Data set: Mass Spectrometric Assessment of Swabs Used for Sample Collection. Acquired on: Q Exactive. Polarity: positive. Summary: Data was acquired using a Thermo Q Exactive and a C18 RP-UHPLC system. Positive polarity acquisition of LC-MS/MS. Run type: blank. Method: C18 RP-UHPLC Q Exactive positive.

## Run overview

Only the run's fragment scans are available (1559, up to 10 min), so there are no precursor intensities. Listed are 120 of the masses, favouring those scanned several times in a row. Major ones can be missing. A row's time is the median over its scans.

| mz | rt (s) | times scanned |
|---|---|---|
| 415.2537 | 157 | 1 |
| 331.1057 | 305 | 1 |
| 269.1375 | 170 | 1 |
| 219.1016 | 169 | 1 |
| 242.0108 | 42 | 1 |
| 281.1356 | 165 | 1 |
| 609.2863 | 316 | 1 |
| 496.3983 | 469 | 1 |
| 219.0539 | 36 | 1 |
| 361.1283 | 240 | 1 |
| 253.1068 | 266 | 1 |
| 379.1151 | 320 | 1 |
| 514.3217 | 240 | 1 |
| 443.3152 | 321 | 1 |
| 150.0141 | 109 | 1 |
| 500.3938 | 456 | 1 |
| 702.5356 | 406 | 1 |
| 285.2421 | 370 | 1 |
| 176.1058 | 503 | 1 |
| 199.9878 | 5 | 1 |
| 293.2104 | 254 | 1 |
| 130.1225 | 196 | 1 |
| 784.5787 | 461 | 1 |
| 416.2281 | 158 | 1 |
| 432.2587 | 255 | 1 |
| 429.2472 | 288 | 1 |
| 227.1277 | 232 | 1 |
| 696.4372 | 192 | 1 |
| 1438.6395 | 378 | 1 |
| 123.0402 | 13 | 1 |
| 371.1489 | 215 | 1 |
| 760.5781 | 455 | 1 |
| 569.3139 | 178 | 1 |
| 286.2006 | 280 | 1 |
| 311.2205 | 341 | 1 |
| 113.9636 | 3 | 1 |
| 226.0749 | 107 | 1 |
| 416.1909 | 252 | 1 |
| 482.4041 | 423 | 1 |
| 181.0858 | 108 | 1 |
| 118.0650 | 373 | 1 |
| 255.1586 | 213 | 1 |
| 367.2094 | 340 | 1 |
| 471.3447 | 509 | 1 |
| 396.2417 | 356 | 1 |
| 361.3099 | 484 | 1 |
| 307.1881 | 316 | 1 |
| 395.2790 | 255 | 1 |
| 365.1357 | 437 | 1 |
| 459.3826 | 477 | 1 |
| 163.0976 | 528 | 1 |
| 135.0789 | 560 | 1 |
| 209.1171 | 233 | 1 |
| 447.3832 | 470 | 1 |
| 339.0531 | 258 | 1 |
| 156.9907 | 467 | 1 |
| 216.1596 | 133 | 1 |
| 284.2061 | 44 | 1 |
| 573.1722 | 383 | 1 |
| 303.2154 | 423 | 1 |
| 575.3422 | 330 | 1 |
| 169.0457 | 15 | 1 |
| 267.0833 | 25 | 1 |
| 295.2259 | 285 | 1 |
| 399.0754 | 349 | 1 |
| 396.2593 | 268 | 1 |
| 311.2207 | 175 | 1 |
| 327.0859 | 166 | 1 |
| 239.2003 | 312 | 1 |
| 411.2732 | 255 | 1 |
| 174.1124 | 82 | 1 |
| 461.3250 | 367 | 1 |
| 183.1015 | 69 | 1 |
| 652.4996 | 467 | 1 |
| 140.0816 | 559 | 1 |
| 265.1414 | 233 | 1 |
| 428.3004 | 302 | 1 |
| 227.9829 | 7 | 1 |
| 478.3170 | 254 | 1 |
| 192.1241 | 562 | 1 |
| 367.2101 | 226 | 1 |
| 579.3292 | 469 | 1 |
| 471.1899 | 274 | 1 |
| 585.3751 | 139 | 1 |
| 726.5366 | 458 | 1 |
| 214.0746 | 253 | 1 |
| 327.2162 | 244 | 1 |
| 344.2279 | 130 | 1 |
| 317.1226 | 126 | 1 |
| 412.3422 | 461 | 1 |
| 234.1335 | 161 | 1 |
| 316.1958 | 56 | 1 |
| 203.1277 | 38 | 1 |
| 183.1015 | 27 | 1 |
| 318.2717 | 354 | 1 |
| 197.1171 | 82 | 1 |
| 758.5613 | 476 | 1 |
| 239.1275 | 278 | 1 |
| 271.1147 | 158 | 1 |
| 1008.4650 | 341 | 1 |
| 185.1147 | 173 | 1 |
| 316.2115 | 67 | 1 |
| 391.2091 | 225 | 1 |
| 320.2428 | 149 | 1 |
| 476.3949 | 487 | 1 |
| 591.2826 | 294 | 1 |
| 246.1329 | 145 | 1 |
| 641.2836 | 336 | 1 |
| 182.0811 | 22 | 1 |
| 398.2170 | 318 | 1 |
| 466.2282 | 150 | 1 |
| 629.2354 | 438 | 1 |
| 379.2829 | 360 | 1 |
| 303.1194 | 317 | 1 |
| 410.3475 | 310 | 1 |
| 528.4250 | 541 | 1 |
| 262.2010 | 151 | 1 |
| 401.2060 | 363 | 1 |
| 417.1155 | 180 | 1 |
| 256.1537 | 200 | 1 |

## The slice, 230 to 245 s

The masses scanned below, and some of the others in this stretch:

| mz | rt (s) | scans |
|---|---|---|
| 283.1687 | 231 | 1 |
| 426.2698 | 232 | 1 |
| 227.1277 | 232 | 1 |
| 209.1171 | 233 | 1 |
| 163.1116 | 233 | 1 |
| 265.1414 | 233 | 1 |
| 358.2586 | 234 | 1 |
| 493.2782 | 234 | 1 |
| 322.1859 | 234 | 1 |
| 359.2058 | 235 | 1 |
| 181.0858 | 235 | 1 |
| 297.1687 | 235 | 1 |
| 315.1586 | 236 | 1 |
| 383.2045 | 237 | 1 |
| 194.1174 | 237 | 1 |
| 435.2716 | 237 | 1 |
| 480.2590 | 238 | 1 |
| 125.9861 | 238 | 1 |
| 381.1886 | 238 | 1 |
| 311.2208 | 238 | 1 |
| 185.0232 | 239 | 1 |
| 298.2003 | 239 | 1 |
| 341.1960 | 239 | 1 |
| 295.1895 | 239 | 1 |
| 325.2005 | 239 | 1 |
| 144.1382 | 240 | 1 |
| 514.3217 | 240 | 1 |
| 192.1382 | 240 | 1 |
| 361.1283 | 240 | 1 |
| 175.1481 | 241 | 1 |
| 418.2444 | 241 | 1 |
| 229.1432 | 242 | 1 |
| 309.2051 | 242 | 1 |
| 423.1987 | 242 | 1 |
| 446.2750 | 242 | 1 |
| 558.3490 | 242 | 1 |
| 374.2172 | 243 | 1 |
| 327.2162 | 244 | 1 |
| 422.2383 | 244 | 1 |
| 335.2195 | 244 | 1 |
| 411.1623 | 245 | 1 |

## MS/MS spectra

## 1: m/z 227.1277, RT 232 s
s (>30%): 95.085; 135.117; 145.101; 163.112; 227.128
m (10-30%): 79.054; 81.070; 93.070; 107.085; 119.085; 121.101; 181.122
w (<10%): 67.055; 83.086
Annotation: Ion formula C12H19O4+; adduct and structure open. Estimated probability 1.00.
Annotated peaks:
- 67.055 C5H7+
- 79.054 C6H7+
- 81.070 C6H9+
- 83.086 C6H11+
- 93.070 C7H9+
- 95.085 C7H11+
- 107.085 C8H11+
- 119.085 C9H11+
- 121.101 C9H13+
- 135.117 C10H15+ (loss of C2H4O4)
- 145.101 C11H13+
- 163.112 C11H15O+ (loss of CH2O2 + H2O)
- 181.122 C11H17O2+ (loss of CH2O2)
- 227.128 C12H19O4+ (precursor)

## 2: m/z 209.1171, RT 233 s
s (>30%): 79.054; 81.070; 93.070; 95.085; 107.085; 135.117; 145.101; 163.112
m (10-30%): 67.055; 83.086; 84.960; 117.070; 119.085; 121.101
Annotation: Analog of Dihydroactinidiolide (CC1(C)CCCC2(C)OC(=O)C=C12); mass difference +27.9949, +CO. Ion C12H17O3+, neutral C12H16O3. The formula is firmer than the structure.
Annotated peaks:
- 67.055 C5H7+
- 79.054 C6H7+
- 81.070 C6H9+
- 93.070 C7H9+
- 95.085 C7H11+
- 107.085 C8H11+
- 117.070 C9H9+ (loss of C3H8O3)
- 119.085 C9H11+ (loss of C3H6O3)
- 121.101 C9H13+ (loss of C3H4O3)
- 135.117 C10H15+ (loss of C2H2O3)
- 145.101 C11H13+ (loss of CH2O2 + H2O)
- 163.112 C11H15O+ (loss of CH2O2)

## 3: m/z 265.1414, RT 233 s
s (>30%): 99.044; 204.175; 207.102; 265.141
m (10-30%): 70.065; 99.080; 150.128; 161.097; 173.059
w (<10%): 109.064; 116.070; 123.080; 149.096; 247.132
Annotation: Mass differences fit H2O to 247.132. Small ions: 116.070 C5H10NO2+, 99.080 C6H11O+, 99.044 C5H7O2+, 70.065 C4H8N+. Commonly read as 70.065 (proline immonium), though other structures fit.

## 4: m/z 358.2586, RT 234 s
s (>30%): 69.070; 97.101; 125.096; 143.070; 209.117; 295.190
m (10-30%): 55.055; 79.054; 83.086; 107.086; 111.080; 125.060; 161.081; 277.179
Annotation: Ion formula probably C19H36NO5+. This spectrum alone may not be enough to confirm it. Estimated probability 0.58.
Annotated peaks:
- 55.055 C4H7+
- 69.070 C5H9+
- 79.054 C6H7+
- 83.086 C6H11+
- 97.101 C7H13+
- 107.086 C8H11+
- 111.080 C7H11O+
- 125.060 C7H9O2+
- 125.096 C8H13O+
- 143.070 C7H11O3+
- 161.081 C7H13O4+
- 277.179 C17H25O3+
- 295.190 C17H27O4+

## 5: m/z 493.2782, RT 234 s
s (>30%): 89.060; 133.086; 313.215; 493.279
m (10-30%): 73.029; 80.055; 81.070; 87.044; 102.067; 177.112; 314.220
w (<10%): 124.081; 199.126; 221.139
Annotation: Ion formula probably C25H42NaO8+. This scan alone may not settle the call. Estimated probability 0.69.
Annotated peaks:
- 73.029 C3H5O2+
- 81.070 C6H9+
- 87.044 C4H7O2+
- 89.060 C4H9O2+
- 133.086 C6H13O3+
- 177.112 C8H17O4+
- 221.139 C10H21O5+
- 493.279 C25H42NaO8+ (precursor)
Chance of each structure for C25H42O8 [M+Na]+:
- 15% ciguatoxin IJKLM ring fragment, CC1CC(CO)C(O)OC2CC3OC4C(C)C(C)C5(CCCO5)OC4C(O)C(C)C3OC2C1
- 4% COC1C(C)OC(C)(CC(C)C=CC=C(C)C2OC(CC(=O)O)CC(O)C2(C)O)C(O)C1C
- 81% something else

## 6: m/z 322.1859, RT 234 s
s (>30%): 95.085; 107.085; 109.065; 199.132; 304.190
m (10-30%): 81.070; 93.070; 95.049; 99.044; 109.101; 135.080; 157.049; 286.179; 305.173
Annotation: Ion formula probably C14H28NO7+. This spectrum alone may not be enough to confirm it. Estimated probability 0.59.
Annotated peaks:
- 81.070 C6H9+
- 93.070 C7H9+
- 95.049 C6H7O+
- 95.085 C7H11+
- 99.044 C5H7O2+
- 107.085 C8H11+
- 109.065 C7H9O+
- 109.101 C8H13+
- 135.080 C9H11O+
- 157.049 C7H9O4+
- 199.132 C11H19O3+

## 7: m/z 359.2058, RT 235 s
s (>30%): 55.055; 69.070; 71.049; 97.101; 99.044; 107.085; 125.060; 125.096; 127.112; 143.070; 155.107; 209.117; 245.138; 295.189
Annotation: Ion formula probably C18H31O7+. This scan alone may not settle the call. Estimated probability 0.78.
Annotated peaks:
- 55.055 C4H7+
- 69.070 C5H9+
- 71.049 C4H7O+
- 97.101 C7H13+
- 99.044 C5H7O2+
- 107.085 C8H11+
- 125.060 C7H9O2+
- 125.096 C8H13O+
- 127.112 C8H15O+
- 143.070 C7H11O3+
- 155.107 C9H15O2+
- 209.117 C12H17O3+
- 245.138 C12H21O5+

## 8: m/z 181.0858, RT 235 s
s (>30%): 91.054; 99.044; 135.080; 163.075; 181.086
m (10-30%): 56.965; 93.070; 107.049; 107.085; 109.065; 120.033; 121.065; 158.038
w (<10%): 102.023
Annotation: Likely formula C10H12O3 ([M+H]+, ion C10H13O3+). Estimated probability 0.84.
Annotated peaks:
- 91.054 C7H7+ (loss of C3H6O3)
- 93.070 C7H9+ (loss of C3H4O3)
- 99.044 C5H7O2+ (loss of C5H6O)
- 107.049 C7H7O+ (loss of C3H6O2)
- 107.085 C8H11+ (loss of C2H2O3)
- 109.065 C7H9O+ (loss of C3H4O2)
- 121.065 C8H9O+ (loss of C2H4O2)
- 135.080 C9H11O+ (loss of CH2O2)
- 163.075 C10H11O2+ (loss of H2O)
- 181.086 C10H13O3+ (precursor)
Chance of each structure for C10H12O3 [M+H]+:
- 19% 5-methyl-5-(5-methylfuran-2-yl)oxolan-2-one, Cc1ccc(C2(C)CCC(=O)O2)o1
- 5% 5-(5-methylfuran-2-yl)pent-3-enoic acid, Cc1ccc(CC=CCC(=O)O)o1
- 76% something else

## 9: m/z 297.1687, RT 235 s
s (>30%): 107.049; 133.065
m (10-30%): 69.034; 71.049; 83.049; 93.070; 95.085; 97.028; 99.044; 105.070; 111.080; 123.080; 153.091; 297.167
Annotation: Ion formula C16H25O5+; adduct and structure open. Estimated probability 0.98.
Annotated peaks:
- 69.034 C4H5O+
- 71.049 C4H7O+
- 83.049 C5H7O+
- 93.070 C7H9+
- 95.085 C7H11+
- 97.028 C5H5O2+
- 99.044 C5H7O2+
- 105.070 C8H9+
- 107.049 C7H7O+
- 111.080 C7H11O+
- 123.080 C8H11O+
- 133.065 C9H9O+
- 153.091 C9H13O2+
- 297.167 C16H25O5+ (precursor)

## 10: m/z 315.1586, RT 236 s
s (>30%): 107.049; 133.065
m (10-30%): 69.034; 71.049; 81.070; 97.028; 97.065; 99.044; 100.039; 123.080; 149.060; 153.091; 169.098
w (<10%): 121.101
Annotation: Tentatively Platyphyllonol, O=C(CCc1ccc(O)cc1)CC(O)CCc1ccc(O)cc1 (C19H22O4, [M+H]+). Estimated probability 0.52.
Annotated peaks:
- 69.034 C4H5O+
- 71.049 C4H7O+
- 81.070 C6H9+
- 97.028 C5H5O2+
- 97.065 C6H9O+
- 99.044 C5H7O2+
- 107.049 C7H7O+
- 121.101 C9H13+
- 123.080 C8H11O+
- 133.065 C9H9O+
- 149.060 C9H9O2+
- 153.091 C9H13O2+
Chance of each structure for C19H22O4 [M+H]+:
- 52% Platyphyllonol, O=C(CCc1ccc(O)cc1)CC(O)CCc1ccc(O)cc1
- 48% something else

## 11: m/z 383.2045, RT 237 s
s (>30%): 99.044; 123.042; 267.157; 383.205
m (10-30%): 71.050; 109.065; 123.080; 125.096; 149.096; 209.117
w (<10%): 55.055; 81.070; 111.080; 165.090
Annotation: Tentatively Tributyl citrate, CCCCOC(=O)CC(O)(CC(=O)OCCCC)C(=O)OCCCC (C18H32O7, [M+Na]+). This spectrum alone may not be enough to confirm it. Estimated probability 0.51.
Annotated peaks:
- 55.055 C4H7+
- 71.050 C4H7O+
- 81.070 C6H9+
- 99.044 C5H7O2+
- 109.065 C7H9O+
- 111.080 C7H11O+
- 123.042 C5H8NaO2+
- 123.080 C8H11O+
- 125.096 C8H13O+
- 149.096 C10H13O+
- 165.090 C10H13O2+
- 209.117 C12H17O3+
- 267.157 C13H24NaO4+
- 383.205 C18H32NaO7+ (precursor)
Chance of each structure for C18H32O7 [M+Na]+:
- 51% Tributyl citrate, CCCCOC(=O)CC(O)(CC(=O)OCCCC)C(=O)OCCCC
- 49% something else

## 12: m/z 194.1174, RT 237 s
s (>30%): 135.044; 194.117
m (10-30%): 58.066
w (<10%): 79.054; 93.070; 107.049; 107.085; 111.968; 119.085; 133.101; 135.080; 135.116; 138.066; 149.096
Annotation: Likely formula C11H15NO2 ([M+H]+, ion C11H16NO2+). Estimated probability 0.73.
Annotated peaks:
- 58.066 C3H8N+
- 79.054 C6H7+
- 93.070 C7H9+
- 107.049 C7H7O+ (loss of C4H9NO)
- 107.085 C8H11+ (loss of C3H5NO2)
- 119.085 C9H11+ (loss of C2H5NO2)
- 133.101 C10H13+ (loss of CH3NO2)
- 135.044 C8H7O2+ (loss of C3H9N)
- 135.080 C9H11O+ (loss of C2H5NO)
- 135.116 C10H15+ (loss of CHNO2)
- 149.096 C10H13O+ (loss of CH3NO)
- 194.117 C11H16NO2+ (precursor)
Chance of each structure:
- 19% (3-carboxyphenyl)methyl-trimethylazanium, C[N+](C)(C)Cc1cccc(C(=O)O)c1 as [M]+
- 13% (4-carboxyphenyl)methyl-trimethylazanium, C[N+](C)(C)Cc1ccc(C(=O)O)cc1 as [M]+
- 4% 1,3-Benzodioxolylbutanamine, CCC(N)Cc1ccc2c(c1)OCO2 as [M+H]+
- 64% something else

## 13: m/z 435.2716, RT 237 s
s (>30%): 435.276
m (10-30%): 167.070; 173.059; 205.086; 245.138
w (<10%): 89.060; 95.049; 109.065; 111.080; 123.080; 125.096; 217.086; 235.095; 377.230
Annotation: Tentative formulas, best first: C25H39O6+ 0.64; C23H40NaO6+ 0.16; C20H39N2O8+ 0.11. If C25H39O6+: peaks explained: 245.138 C12H21O5+, 217.086 C13H13O3+, 205.086 C12H13O3+, 173.059 C11H9O2+, 167.070 C9H11O3+, 125.096 C8H13O+, 123.080 C8H11O+, 111.080 C7H11O+, 109.065 C7H9O+, 95.049 C6H7O+.

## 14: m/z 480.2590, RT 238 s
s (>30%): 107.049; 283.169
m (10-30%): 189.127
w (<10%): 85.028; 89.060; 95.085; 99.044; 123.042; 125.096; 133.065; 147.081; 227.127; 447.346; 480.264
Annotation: Level 3: C25H34O8 | [M+NH4]+ | 2-[1,7-bis(4-hydroxyphenyl)heptan-3-yloxy]-6-(hydroxymethyl)oxane-3,4,5-triol or isomer | C(CCC(CCc1ccc(O)cc1)OC1OC(CO)C(O)C(O)C1O)Cc1ccc(O)cc1.
Annotated peaks:
- 85.028 C4H5O2+
- 107.049 C7H7O+
- 133.065 C9H9O+
- 147.081 C10H11O+
- 189.127 C13H17O+
- 283.169 C19H23O2+
- 480.264 C25H38NO8+ (precursor)

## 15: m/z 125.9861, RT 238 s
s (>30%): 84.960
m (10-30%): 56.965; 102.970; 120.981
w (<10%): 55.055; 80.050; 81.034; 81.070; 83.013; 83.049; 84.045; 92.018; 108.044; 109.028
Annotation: Reads as calcium adduct ion (CaC3H4NO2+). Estimated probability 0.65.

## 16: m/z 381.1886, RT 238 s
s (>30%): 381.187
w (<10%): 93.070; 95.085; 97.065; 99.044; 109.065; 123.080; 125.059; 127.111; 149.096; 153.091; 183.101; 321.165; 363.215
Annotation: Small ions: 149.096 C10H13O+, 109.065 C7H9O+, 95.085 C7H11+, 93.070 C7H9+. Tentative formulas, best first: C18H30NaO7+ 0.16; C20H29O7+ 0.11.

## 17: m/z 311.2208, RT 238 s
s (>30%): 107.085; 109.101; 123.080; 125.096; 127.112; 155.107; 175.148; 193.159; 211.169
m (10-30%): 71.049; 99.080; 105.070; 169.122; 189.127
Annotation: Ion formula C18H31O4+; adduct and structure open. Estimated probability 1.00.
Annotated peaks:
- 71.049 C4H7O+
- 99.080 C6H11O+
- 105.070 C8H9+
- 107.085 C8H11+
- 109.101 C8H13+
- 123.080 C8H11O+
- 125.096 C8H13O+
- 127.112 C8H15O+
- 155.107 C9H15O2+
- 169.122 C10H17O2+
- 175.148 C13H19+
- 193.159 C13H21O+
- 211.169 C13H23O2+

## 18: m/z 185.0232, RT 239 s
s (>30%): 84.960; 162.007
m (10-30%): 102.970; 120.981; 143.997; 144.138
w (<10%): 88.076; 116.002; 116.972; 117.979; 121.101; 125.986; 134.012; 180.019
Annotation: Reads as calcium adduct ion (CaC5H9N2O3+). Estimated probability 0.93.

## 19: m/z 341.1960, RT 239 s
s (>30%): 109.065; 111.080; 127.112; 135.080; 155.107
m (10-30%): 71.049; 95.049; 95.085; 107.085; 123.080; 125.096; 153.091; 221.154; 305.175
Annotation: Ion formula C18H29O6+; adduct and structure open. Estimated probability 0.98.
Annotated peaks:
- 71.049 C4H7O+
- 95.049 C6H7O+
- 95.085 C7H11+
- 107.085 C8H11+
- 109.065 C7H9O+
- 111.080 C7H11O+
- 123.080 C8H11O+
- 125.096 C8H13O+
- 127.112 C8H15O+
- 135.080 C9H11O+
- 153.091 C9H13O2+
- 155.107 C9H15O2+
- 221.154 C14H21O2+
- 305.175 C18H25O4+ (loss of 2 H2O)

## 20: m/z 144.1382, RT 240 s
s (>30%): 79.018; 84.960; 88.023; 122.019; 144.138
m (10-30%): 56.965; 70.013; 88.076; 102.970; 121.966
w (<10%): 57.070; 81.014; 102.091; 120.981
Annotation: Likely formula C8H17NO ([M+H]+, ion C8H18NO+). Much of the strong signal is not assigned to this ion.

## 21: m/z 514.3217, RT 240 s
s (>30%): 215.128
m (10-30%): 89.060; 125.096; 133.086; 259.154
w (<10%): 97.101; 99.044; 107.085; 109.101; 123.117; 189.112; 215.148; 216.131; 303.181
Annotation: Likely formula C23H44O11 ([M+NH4]+, ion C23H48NO11+). Estimated probability 0.78.
Annotated peaks:
- 89.060 C4H9O2+
- 97.101 C7H13+
- 99.044 C5H7O2+
- 107.085 C8H11+
- 109.101 C8H13+
- 125.096 C8H13O+
- 133.086 C6H13O3+
- 189.112 C9H17O4+
- 215.128 C11H19O4+
- 259.154 C13H23O5+

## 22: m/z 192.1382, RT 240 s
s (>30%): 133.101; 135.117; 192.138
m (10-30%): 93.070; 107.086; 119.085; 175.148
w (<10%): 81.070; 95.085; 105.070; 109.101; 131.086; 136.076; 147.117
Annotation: Ion formula probably C12H18NO+. Estimated probability 0.63.
Annotated peaks:
- 81.070 C6H9+
- 93.070 C7H9+ (loss of C5H9NO)
- 95.085 C7H11+ (loss of C5H7NO)
- 105.070 C8H9+ (loss of C4H9NO)
- 107.086 C8H11+ (loss of C4H7NO)
- 109.101 C8H13+ (loss of C4H5NO)
- 119.085 C9H11+ (loss of C3H7NO)
- 131.086 C10H11+ (loss of C2H7NO)
- 133.101 C10H13+ (loss of C2H5NO)
- 135.117 C10H15+ (loss of C2H3NO)
- 136.076 C8H10NO+ (loss of C4H8)
- 147.117 C11H15+ (loss of CH3NO)
- 192.138 C12H18NO+ (precursor)

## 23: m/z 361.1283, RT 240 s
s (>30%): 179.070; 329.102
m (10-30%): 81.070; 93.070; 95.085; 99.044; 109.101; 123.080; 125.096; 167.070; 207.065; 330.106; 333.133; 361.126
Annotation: Likely formula C19H20O7 ([M+H]+, ion C19H21O7+). Estimated probability 0.73.
Annotated peaks:
- 81.070 C6H9+
- 93.070 C7H9+
- 95.085 C7H11+
- 99.044 C5H7O2+
- 109.101 C8H13+
- 123.080 C8H11O+
- 125.096 C8H13O+
- 167.070 C9H11O3+
- 179.070 C10H11O3+
- 207.065 C11H11O4+
- 329.102 C18H17O6+ (loss of CH4O)
- 333.133 C18H21O6+ (loss of CO)
- 361.126 C19H21O7+ (precursor)

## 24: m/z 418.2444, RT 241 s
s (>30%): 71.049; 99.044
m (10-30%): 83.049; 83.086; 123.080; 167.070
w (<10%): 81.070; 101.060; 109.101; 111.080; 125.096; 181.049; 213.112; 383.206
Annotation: Likely formula C20H32O8 ([M+NH4]+, ion C20H36NO8+). Estimated probability 0.93.
Annotated peaks:
- 71.049 C4H7O+
- 81.070 C6H9+
- 83.049 C5H7O+
- 83.086 C6H11+
- 99.044 C5H7O2+
- 101.060 C5H9O2+
- 109.101 C8H13+
- 111.080 C7H11O+
- 123.080 C8H11O+
- 125.096 C8H13O+
- 167.070 C9H11O3+
- 181.049 C9H9O4+
- 213.112 C11H17O4+
- 383.206 C20H31O7+ (loss of H2O + NH3)

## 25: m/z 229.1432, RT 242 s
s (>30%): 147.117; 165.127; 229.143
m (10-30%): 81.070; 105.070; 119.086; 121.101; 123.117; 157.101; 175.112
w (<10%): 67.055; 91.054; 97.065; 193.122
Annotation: C12H20O4, seen as [M+H]+: FA 12:2;O2. Belongs to fatty acid.
Annotated peaks:
- 67.055 C5H7+
- 81.070 C6H9+
- 91.054 C7H7+
- 97.065 C6H9O+
- 105.070 C8H9+
- 119.086 C9H11+
- 121.101 C9H13+
- 123.117 C9H15+
- 147.117 C11H15+
- 157.101 C12H13+
- 165.127 C11H17O+ (loss of CH2O2 + H2O)
- 175.112 C12H15O+ (loss of 3 H2O)
- 193.122 C12H17O2+ (loss of 2 H2O)
- 229.143 C12H21O4+ (precursor)

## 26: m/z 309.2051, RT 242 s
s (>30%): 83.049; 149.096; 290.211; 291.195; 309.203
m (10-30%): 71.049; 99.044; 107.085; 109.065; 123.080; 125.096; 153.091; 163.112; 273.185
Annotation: Likely formula C18H28O4 ([M+H]+, ion C18H29O4+). Estimated probability 0.80.
Annotated peaks:
- 71.049 C4H7O+
- 83.049 C5H7O+
- 99.044 C5H7O2+
- 107.085 C8H11+
- 109.065 C7H9O+
- 123.080 C8H11O+
- 125.096 C8H13O+
- 149.096 C10H13O+
- 153.091 C9H13O2+
- 163.112 C11H15O+
- 273.185 C18H25O2+ (loss of 2 H2O)
- 291.195 C18H27O3+ (loss of H2O)
- 309.203 C18H29O4+ (precursor)

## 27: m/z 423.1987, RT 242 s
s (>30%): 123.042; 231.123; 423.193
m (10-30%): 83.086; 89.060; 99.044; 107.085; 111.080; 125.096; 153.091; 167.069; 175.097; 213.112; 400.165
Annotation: Comes out with scan 24, and together they fit one molecule, C20H32O8, as [M+NH4]+ there and [M+Na]+ here. The ion is then C20H32NaO8+.
Annotated peaks:
- 83.086 C6H11+
- 89.060 C4H9O2+
- 99.044 C5H7O2+
- 107.085 C8H11+
- 111.080 C7H11O+
- 123.042 C5H8NaO2+
- 125.096 C8H13O+
- 153.091 C9H13O2+
- 175.097 C8H15O4+
- 213.112 C11H17O4+
- 231.123 C11H19O5+

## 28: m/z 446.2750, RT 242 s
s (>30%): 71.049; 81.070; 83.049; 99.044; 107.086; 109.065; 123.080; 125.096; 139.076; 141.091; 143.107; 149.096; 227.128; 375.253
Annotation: Likely formula C22H36O8 ([M+NH4]+, ion C22H40NO8+). Estimated probability 0.92.
Annotated peaks:
- 71.049 C4H7O+
- 81.070 C6H9+
- 83.049 C5H7O+
- 99.044 C5H7O2+
- 107.086 C8H11+
- 109.065 C7H9O+
- 123.080 C8H11O+
- 125.096 C8H13O+
- 139.076 C8H11O2+
- 141.091 C8H13O2+
- 143.107 C8H15O2+
- 149.096 C10H13O+
- 227.128 C12H19O4+
Chance of each structure for C22H36O8 [M+NH4]+:
- 7% CC1(C)OCC(C2OC(C)(C)OC2C=CC2OC(C)(C)OC2C2COC(C)(C)O2)O1
- 5% CCOC(=O)CC1OC2CC3OC4COC(C)(C)OC4CCC3OC2(C)CC1(C)O
- 88% something else

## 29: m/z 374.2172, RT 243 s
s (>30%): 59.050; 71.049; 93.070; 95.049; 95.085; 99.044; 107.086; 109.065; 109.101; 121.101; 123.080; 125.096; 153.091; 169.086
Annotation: Tentative formulas, best first: C18H32NO7+ 0.87. If C18H32NO7+: fragment formulas: 169.086 C9H13O3+, 153.091 C9H13O2+, 125.096 C8H13O+, 123.080 C8H11O+, 121.101 C9H13+, 109.101 C8H13+, 109.065 C7H9O+, 107.086 C8H11+, 99.044 C5H7O2+, 95.085 C7H11+, 95.049 C6H7O+, 93.070 C7H9+, 71.049 C4H7O+, 59.050 C3H7O+.

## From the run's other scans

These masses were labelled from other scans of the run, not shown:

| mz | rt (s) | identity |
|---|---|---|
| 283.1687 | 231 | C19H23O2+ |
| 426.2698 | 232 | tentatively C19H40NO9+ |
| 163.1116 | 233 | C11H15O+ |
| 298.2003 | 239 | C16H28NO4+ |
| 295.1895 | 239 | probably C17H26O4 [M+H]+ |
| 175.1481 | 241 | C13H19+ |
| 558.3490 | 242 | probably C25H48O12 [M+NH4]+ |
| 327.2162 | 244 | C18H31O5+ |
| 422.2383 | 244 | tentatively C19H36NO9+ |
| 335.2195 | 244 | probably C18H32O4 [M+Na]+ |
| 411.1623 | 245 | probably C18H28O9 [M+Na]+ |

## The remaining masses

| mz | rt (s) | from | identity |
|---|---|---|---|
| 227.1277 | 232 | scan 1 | C12H19O4+ |
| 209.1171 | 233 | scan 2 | C12H17O3+ |
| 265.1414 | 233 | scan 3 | no label |
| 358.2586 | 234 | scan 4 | tentatively C19H36NO5+ |
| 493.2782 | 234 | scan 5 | tentatively C25H42NaO8+ |
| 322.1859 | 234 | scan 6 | tentatively C14H28NO7+ |
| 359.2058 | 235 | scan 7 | tentatively C18H31O7+ |
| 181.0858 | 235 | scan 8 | probably C10H12O3 [M+H]+ |
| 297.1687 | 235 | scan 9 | C16H25O5+ |
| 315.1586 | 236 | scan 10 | tentatively Platyphyllonol, C19H22O4 [M+H]+ |
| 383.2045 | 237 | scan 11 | tentatively Tributyl citrate, C18H32O7 [M+Na]+, usually a lab contaminant |
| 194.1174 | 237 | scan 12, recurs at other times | probably C11H15NO2 [M+H]+ (perhaps background, or a peak's tail) |
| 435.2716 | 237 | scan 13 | no label |
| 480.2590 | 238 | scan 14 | tentatively 2-[1,7-bis(4-hydroxyphenyl)heptan-3-yloxy]-6-(hydroxymethyl)oxane-3,4,5-triol or an isomer, C25H34O8 [M+NH4]+ |
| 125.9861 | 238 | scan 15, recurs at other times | probably a calcium adduct ion (perhaps background, or a peak's tail) |
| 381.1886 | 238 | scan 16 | no label |
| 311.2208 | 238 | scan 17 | C18H31O4+ |
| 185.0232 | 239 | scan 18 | probably a calcium adduct ion |
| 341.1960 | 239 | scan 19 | C18H29O6+ |
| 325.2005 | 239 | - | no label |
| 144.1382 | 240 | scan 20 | probably C8H17NO [M+H]+ (the spectrum may be mixed) |
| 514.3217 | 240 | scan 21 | probably C23H44O11 [M+NH4]+ |
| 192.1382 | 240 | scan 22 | tentatively C12H18NO+ |
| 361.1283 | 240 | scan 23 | probably C19H20O7 [M+H]+ |
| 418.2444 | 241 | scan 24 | probably C20H32O8 [M+NH4]+ |
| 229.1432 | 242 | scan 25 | putatively FA 12:2;O2, C12H20O4 [M+H]+ |
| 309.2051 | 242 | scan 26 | probably C18H28O4 [M+H]+ |
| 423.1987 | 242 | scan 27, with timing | probably [M+Na]+ of the molecule that gives 418.2444 (C20H32O8) |
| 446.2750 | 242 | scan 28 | probably C22H36O8 [M+NH4]+ |
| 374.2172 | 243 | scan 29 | no label |

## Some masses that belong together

- At 241 s, 2 masses probably come from one molecule, C20H32O8: 418.2444 [M+NH4]+ and 423.1987 [M+Na]+.